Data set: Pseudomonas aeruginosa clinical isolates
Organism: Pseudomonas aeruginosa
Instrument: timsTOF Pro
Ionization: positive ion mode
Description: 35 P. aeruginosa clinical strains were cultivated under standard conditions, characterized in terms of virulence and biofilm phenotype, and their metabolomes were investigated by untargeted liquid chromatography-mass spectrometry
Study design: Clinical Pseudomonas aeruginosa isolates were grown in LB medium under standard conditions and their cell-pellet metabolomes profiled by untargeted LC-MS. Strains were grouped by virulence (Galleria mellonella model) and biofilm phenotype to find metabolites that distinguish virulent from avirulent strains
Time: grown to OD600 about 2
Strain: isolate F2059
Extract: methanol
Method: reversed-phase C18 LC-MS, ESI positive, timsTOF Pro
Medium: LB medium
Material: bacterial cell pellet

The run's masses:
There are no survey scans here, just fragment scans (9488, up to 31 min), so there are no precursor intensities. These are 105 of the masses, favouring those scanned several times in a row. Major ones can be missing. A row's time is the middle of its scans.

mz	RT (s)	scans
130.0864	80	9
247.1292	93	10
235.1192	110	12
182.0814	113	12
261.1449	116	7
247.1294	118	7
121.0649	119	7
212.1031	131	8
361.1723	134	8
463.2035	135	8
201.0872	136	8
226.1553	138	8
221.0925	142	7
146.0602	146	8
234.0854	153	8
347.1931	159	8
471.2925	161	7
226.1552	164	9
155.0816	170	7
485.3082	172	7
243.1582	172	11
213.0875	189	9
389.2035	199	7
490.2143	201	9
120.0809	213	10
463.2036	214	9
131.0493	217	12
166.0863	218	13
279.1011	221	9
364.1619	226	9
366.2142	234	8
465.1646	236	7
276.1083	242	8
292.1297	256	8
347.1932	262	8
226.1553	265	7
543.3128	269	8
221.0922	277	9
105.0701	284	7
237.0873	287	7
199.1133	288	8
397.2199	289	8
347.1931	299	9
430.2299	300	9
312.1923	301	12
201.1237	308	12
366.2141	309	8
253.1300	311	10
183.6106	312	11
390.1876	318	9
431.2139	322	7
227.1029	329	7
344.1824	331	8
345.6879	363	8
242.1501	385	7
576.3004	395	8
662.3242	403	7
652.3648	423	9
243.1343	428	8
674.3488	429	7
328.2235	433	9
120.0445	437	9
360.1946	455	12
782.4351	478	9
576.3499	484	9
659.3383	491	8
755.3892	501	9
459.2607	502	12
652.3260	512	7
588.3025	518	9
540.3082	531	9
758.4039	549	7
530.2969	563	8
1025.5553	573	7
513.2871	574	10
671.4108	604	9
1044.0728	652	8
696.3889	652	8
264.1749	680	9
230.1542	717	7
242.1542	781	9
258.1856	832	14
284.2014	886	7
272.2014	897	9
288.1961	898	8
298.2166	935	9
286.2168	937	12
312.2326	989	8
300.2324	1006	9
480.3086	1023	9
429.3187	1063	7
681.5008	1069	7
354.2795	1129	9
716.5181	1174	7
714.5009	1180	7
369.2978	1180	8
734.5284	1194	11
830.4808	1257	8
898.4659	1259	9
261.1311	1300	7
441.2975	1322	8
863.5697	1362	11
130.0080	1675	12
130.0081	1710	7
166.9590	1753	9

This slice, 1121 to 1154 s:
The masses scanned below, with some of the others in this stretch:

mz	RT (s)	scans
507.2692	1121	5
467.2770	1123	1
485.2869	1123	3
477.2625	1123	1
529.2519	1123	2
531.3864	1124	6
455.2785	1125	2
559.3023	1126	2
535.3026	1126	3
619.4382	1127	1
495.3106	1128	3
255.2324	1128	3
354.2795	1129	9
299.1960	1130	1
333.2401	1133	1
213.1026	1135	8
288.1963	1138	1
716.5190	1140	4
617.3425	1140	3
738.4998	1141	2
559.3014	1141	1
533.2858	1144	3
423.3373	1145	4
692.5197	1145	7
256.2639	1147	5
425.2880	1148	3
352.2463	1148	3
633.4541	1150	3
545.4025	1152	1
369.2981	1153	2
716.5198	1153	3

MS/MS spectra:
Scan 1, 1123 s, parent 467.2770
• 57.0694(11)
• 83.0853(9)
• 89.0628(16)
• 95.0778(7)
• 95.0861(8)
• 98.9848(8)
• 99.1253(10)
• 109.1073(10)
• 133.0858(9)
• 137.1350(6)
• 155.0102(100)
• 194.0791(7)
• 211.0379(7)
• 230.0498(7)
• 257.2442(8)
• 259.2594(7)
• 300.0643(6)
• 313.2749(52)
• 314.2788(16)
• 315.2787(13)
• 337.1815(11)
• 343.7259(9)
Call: Ion formula C22H44O8P+; adduct and structure open.
Peak assignments: 57.0694 = C4H9+; 83.0853 = C6H11+; 95.0861 = C7H11+; 98.9848 = H4O4P+; 133.0858 = C6H13O3+; 155.0102 = C3H8O5P+; 313.2749 = C19H37O3+

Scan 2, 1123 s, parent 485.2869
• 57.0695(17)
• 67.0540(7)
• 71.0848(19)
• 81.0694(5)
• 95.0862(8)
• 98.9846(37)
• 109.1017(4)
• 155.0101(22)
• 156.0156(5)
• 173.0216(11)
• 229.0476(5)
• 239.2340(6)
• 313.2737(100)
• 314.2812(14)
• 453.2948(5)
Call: Lipid LPG 16:0 (C22H45O9P, [M+H]+); chains and positions are not fixed.
Peak assignments: 57.0695 = C4H9+; 67.0540 = C5H7+; 71.0848 = C5H11+; 81.0694 = C6H9+; 95.0862 = C7H11+; 98.9846 = H4O4P+; 109.1017 = C8H13+; 155.0101 = C3H8O5P+; 173.0216 = C3H10O6P+; 229.0476 = C6H14O7P+; 313.2737 = C19H37O3+

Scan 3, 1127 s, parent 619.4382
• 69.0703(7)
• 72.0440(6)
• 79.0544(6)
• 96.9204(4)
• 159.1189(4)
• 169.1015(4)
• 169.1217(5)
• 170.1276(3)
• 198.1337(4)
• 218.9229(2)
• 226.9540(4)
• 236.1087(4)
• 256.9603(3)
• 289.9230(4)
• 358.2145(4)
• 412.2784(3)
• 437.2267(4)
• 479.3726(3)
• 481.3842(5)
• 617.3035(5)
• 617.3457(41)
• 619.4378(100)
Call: By mass alone: 169.1015 C13H13+, 79.0544 C6H7+, 72.0440 C3H6NO+, 69.0703 C5H9+. No confident formula. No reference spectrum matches.

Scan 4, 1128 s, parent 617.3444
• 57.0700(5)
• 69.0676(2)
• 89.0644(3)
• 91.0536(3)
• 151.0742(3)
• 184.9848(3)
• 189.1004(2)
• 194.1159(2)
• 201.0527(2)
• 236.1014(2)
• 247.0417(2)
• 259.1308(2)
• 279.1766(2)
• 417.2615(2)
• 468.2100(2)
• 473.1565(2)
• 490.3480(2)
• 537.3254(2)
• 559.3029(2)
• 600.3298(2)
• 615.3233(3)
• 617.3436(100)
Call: By mass alone: 91.0536 C7H7+, 57.0700 C4H9+. Possible markers: 91.0536 (benzyl or tropylium). No confident formula. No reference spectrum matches.

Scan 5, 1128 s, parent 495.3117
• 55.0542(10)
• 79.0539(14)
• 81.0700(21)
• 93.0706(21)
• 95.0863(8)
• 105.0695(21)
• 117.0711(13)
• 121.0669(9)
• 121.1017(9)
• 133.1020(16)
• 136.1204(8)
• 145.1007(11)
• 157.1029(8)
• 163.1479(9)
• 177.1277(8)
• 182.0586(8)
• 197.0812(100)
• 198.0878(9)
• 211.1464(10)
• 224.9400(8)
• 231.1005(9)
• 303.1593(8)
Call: By mass alone: 163.1479 C12H19+, 145.1007 C11H13+, 133.1020 C10H13+, 121.1017 C9H13+, 105.0695 C8H9+, 95.0863 C7H11+, 93.0706 C7H9+, 81.0700 C6H9+, 79.0539 C6H7+, 55.0542 C4H7+. No confident formula. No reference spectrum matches.

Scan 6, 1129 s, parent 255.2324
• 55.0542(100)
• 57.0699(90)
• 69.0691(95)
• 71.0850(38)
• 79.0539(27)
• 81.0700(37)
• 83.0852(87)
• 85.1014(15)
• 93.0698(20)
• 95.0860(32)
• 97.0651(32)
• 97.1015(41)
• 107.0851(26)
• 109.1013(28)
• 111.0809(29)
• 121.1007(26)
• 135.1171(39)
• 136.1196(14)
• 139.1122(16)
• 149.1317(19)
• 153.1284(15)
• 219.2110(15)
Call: Ion formula C16H31O2+; adduct and structure open. Class: Fatty Acyls.
Peak assignments: 55.0542 = C4H7+; 57.0699 = C4H9+; 69.0691 = C5H9+; 71.0850 = C5H11+; 79.0539 = C6H7+; 81.0700 = C6H9+; 83.0852 = C6H11+; 85.1014 = C6H13+; 93.0698 = C7H9+; 95.0860 = C7H11+; 97.0651 = C6H9O+; 97.1015 = C7H13+; 107.0851 = C8H11+; 109.1013 = C8H13+; 111.0809 = C7H11O+; 121.1007 = C9H13+; 135.1171 = C10H15+; 139.1122 = C9H15O+; 153.1284 = C10H17O+; 219.2110 = C16H27+ (loss of 2 H2O)

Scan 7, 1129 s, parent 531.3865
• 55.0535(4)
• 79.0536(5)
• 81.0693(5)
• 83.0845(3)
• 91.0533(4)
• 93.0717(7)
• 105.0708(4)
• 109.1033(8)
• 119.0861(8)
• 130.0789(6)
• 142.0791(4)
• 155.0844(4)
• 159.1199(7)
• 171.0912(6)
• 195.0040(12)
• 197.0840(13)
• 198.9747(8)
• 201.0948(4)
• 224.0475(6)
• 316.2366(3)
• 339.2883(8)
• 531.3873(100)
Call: By mass alone: 171.0912 C11H11N2+, 119.0861 C9H11+, 81.0693 C6H9+. No confident formula. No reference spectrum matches.

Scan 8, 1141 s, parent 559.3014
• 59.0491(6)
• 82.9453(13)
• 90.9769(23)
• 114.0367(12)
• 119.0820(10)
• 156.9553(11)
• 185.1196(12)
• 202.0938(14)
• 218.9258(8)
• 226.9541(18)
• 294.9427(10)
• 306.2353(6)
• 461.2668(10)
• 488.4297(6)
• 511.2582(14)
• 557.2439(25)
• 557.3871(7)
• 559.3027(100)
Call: By mass alone: 119.0820 C4H11N2O2+, 59.0491 C3H7O+. No confident formula. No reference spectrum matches.

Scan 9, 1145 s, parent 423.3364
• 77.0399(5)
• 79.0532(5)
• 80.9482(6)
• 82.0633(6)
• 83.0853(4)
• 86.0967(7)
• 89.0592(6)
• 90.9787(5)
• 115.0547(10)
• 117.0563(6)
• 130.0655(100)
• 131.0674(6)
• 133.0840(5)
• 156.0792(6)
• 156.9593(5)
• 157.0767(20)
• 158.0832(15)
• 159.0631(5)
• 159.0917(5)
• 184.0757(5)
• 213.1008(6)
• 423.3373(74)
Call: Ion formula C28H43N2O+; adduct and structure open. A better scan would help confirm this.
Peak assignments: 83.0853 = C6H11+; 86.0967 = C5H12N+; 115.0547 = C9H7+; 130.0655 = C9H8N+; 157.0767 = C10H9N2+; 158.0832 = C10H10N2+•; 159.0917 = C10H11N2+; 184.0757 = C12H10NO+; 423.3373 = C28H43N2O+ (precursor)

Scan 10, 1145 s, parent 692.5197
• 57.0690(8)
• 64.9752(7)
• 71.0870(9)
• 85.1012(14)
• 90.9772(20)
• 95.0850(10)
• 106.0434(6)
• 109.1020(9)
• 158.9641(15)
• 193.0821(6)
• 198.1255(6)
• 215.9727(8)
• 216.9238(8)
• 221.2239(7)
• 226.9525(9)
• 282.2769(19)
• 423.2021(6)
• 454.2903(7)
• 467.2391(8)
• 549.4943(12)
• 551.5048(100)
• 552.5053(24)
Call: PE 32:0, C37H74NO8P, [M+H]+; phosphatidylethanolamine by its class-specific fragments.
Peak assignments: 57.0690 = C4H9+; 85.1012 = C6H13+; 95.0850 = C7H11+; 109.1020 = C8H13+; 198.1255 = C7H21NO3P+; 551.5048 = C35H67O4+

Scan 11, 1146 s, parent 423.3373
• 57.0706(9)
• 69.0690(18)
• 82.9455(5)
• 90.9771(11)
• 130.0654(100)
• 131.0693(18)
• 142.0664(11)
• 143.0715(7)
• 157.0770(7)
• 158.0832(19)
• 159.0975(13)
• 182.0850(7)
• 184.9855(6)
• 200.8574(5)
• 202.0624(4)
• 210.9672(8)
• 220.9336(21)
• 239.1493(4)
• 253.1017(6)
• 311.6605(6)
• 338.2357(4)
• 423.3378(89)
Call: Ion formula C28H43N2O+; adduct and structure open.
Peak assignments: 57.0706 = C4H9+; 69.0690 = C5H9+; 130.0654 = C9H8N+; 157.0770 = C10H9N2+; 158.0832 = C10H10N2+•; 423.3378 = C28H43N2O+ (precursor)

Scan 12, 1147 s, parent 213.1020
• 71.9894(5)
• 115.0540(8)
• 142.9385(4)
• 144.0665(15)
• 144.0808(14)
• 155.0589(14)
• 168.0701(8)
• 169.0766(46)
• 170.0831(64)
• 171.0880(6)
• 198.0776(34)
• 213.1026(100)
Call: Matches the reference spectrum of Harmine. Formula C13H12N2O, ion [M+H]+, structure COc1ccc2c(c1)[nH]c1c(C)nccc12.
Peak assignments: 115.0540 = C9H7+ (loss of C4H6N2O); 144.0808 = C10H10N+ (loss of C3H3NO); 169.0766 = C11H9N2+ (loss of C2H4O); 170.0831 = C11H10N2+•; 213.1026 = C13H13N2O+ (precursor)

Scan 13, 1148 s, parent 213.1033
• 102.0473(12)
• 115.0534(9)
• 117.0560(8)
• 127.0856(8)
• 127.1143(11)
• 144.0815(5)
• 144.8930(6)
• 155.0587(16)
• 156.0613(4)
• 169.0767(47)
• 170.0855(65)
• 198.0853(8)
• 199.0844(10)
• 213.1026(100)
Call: Ion formula C13H13N2O+; adduct and structure open. A better scan would help confirm this.

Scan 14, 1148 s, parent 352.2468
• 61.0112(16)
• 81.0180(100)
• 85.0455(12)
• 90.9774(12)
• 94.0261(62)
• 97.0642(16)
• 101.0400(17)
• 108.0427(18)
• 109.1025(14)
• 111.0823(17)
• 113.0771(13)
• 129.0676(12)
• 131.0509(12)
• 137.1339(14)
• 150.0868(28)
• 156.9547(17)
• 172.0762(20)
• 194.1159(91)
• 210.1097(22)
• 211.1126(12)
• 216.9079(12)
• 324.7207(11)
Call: Likely formula C18H35NO4 ([M+Na]+, ion C18H35NNaO4+). A better scan would help confirm this.
Peak assignments: 94.0261 = C3H5NNaO+; 97.0642 = C6H9O+; 108.0427 = C4H7NNaO+; 194.1159 = C9H17NNaO2+; 210.1097 = C9H17NNaO3+
Structure candidates for C18H35NO4 [M+Na]+, most likely first: CCCCCCCCC1OOC(CCCCCCCC(N)=O)O1 (in silico) (14%); other (86%)

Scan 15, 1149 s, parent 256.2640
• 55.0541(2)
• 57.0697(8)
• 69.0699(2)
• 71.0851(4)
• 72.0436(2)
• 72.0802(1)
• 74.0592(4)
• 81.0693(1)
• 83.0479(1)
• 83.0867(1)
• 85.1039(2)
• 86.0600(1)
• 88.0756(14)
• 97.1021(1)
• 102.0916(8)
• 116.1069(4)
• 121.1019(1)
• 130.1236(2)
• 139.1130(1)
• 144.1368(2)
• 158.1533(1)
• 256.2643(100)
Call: Likely Palmitamide, CCCCCCCCCCCCCCCC(N)=O or a close isomer (C16H33NO, [M+H]+).
Peak assignments: 55.0541 = C4H7+; 57.0697 = C4H9+; 69.0699 = C5H9+; 71.0851 = C5H11+; 72.0436 = C3H6NO+; 72.0802 = C4H10N+; 74.0592 = C3H8NO+; 81.0693 = C6H9+; 86.0600 = C4H8NO+; 88.0756 = C4H10NO+; 97.1021 = C7H13+; 102.0916 = C5H12NO+; 116.1069 = C6H14NO+; 121.1019 = C9H13+; 130.1236 = C7H16NO+; 158.1533 = C9H20NO+ (loss of C7H14); 256.2643 = C16H34NO+ (precursor)

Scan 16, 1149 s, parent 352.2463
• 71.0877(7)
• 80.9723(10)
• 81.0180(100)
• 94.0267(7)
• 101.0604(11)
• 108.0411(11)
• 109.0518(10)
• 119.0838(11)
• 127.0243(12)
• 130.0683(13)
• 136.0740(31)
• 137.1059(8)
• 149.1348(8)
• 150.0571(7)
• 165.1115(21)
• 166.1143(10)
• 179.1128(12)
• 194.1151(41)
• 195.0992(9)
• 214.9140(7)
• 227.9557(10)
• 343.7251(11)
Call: Likely formula C18H35NO4 ([M+Na]+, ion C18H35NNaO4+). A better scan would help confirm this.
Peak assignments: 94.0267 = C3H5NNaO+; 101.0604 = C5H9O2+; 109.0518 = C6H7NO+•; 136.0740 = C6H11NNaO+; 165.1115 = C7H17O4+; 194.1151 = C9H17NNaO2+; 195.0992 = C9H16NaO3+
Structure candidates for C18H35NO4 [M+Na]+, most likely first: CCCCCCCCC1OOC(CCCCCCCC(N)=O)O1 (in silico) (14%); other (86%)

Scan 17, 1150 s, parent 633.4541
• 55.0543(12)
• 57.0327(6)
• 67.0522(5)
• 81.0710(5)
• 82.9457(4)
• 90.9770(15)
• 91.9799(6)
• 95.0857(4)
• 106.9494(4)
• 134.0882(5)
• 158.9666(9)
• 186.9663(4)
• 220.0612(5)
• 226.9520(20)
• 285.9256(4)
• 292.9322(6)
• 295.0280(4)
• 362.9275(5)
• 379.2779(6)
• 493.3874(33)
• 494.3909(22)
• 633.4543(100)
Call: By mass alone: 95.0857 C7H11+, 55.0543 C4H7+. No confident formula. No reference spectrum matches.

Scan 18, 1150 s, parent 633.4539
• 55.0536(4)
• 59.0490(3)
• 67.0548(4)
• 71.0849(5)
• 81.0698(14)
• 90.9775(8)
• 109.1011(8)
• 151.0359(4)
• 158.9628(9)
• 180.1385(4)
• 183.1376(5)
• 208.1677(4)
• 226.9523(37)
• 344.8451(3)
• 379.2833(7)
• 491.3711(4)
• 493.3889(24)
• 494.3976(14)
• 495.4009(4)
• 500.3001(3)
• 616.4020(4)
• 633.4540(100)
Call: By mass alone: 109.1011 C8H13+, 81.0698 C6H9+, 71.0849 C5H11+, 67.0548 C5H7+, 59.0490 C3H7O+, 55.0536 C4H7+. No confident formula. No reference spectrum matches.

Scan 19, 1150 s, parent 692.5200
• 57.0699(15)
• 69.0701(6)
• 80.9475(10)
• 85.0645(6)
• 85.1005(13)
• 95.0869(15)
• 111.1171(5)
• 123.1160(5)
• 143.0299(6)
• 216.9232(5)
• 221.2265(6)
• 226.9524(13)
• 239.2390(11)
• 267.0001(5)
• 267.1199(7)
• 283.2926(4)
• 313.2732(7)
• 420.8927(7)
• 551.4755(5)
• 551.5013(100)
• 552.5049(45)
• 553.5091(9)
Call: Level 3: PE 32:0 | C37H74NO8P | [M+H]+. Only the total of carbons and double bonds is known.
Peak assignments: 57.0699 = C4H9+; 69.0701 = C5H9+; 85.0645 = C5H9O+; 85.1005 = C6H13+; 111.1171 = C8H15+; 123.1160 = C9H15+; 221.2265 = C16H29+; 313.2732 = C19H37O3+

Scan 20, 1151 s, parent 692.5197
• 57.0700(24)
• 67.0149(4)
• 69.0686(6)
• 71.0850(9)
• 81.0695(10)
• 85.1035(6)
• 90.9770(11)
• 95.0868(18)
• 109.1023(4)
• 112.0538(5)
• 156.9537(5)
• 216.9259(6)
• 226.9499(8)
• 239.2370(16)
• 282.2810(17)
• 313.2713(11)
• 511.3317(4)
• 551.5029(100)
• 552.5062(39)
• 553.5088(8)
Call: Fragments are those of a phosphatidylethanolamine. Mass fits PE 32:0, C37H74NO8P, as [M+H]+.
Peak assignments: 57.0700 = C4H9+; 71.0850 = C5H11+; 81.0695 = C6H9+; 109.1023 = C8H13+; 156.9537 = CH2O7P+; 239.2370 = C16H31O+; 551.5029 = C35H67O4+

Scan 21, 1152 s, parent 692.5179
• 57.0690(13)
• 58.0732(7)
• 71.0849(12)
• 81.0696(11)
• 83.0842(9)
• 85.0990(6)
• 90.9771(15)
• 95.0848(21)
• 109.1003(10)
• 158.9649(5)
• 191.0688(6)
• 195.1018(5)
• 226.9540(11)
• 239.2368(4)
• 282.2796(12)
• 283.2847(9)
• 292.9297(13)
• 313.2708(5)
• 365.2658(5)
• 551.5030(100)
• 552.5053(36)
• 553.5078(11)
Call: By mass alone: 81.0696 C6H9+, 71.0849 C5H11+. No confident formula. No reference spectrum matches.

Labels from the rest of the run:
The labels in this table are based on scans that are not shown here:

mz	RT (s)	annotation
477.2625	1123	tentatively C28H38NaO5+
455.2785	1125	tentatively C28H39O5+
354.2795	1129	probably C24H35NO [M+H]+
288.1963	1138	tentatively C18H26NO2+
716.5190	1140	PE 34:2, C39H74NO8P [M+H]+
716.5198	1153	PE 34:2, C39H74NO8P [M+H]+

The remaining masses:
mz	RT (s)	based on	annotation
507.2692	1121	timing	probably [M+Na]+ of the molecule that gives 485.2869 (LPG 16:0)
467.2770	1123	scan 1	C22H44O8P+
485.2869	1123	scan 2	LPG 16:0, C22H45O9P [M+H]+
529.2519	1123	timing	probably [M+2Na-H]+ of the molecule that gives 485.2869 (LPG 16:0)
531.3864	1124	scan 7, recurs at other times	no label (perhaps background, or a peak's tail)
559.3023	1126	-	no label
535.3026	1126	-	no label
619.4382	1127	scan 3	no label
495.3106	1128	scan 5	no label
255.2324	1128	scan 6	C16H31O2+
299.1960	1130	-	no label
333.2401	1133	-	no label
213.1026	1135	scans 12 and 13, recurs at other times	putatively Harmine, C13H12N2O [M+H]+ (perhaps background, or a peak's tail)
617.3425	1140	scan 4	no label
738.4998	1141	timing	probably [M+Na]+ of the molecule that gives 716.5190 (PE 34:2)
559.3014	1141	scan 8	no label
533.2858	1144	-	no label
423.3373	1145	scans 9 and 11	probably C28H43N2O+
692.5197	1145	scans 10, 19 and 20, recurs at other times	PE 32:0, C37H74NO8P [M+H]+ (perhaps background, or a peak's tail)
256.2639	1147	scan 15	likely Palmitamide or an isomer, C16H33NO [M+H]+, usually a lab contaminant
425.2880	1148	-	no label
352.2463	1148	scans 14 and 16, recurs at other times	probably C18H35NO4 [M+Na]+ (perhaps background, or a peak's tail)
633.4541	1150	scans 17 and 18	no label
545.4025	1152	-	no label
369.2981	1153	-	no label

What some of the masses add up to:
- At 1123 s, 3 masses probably come from one molecule, LPG 16:0 (C22H45O9P): 485.2869 [M+H]+, 507.2692 [M+Na]+ and 529.2519 [M+2Na-H]+.
- At 1140 s, 2 masses probably come from one molecule, PE 34:2 (C39H74NO8P): 716.5190 [M+H]+ and 738.4998 [M+Na]+.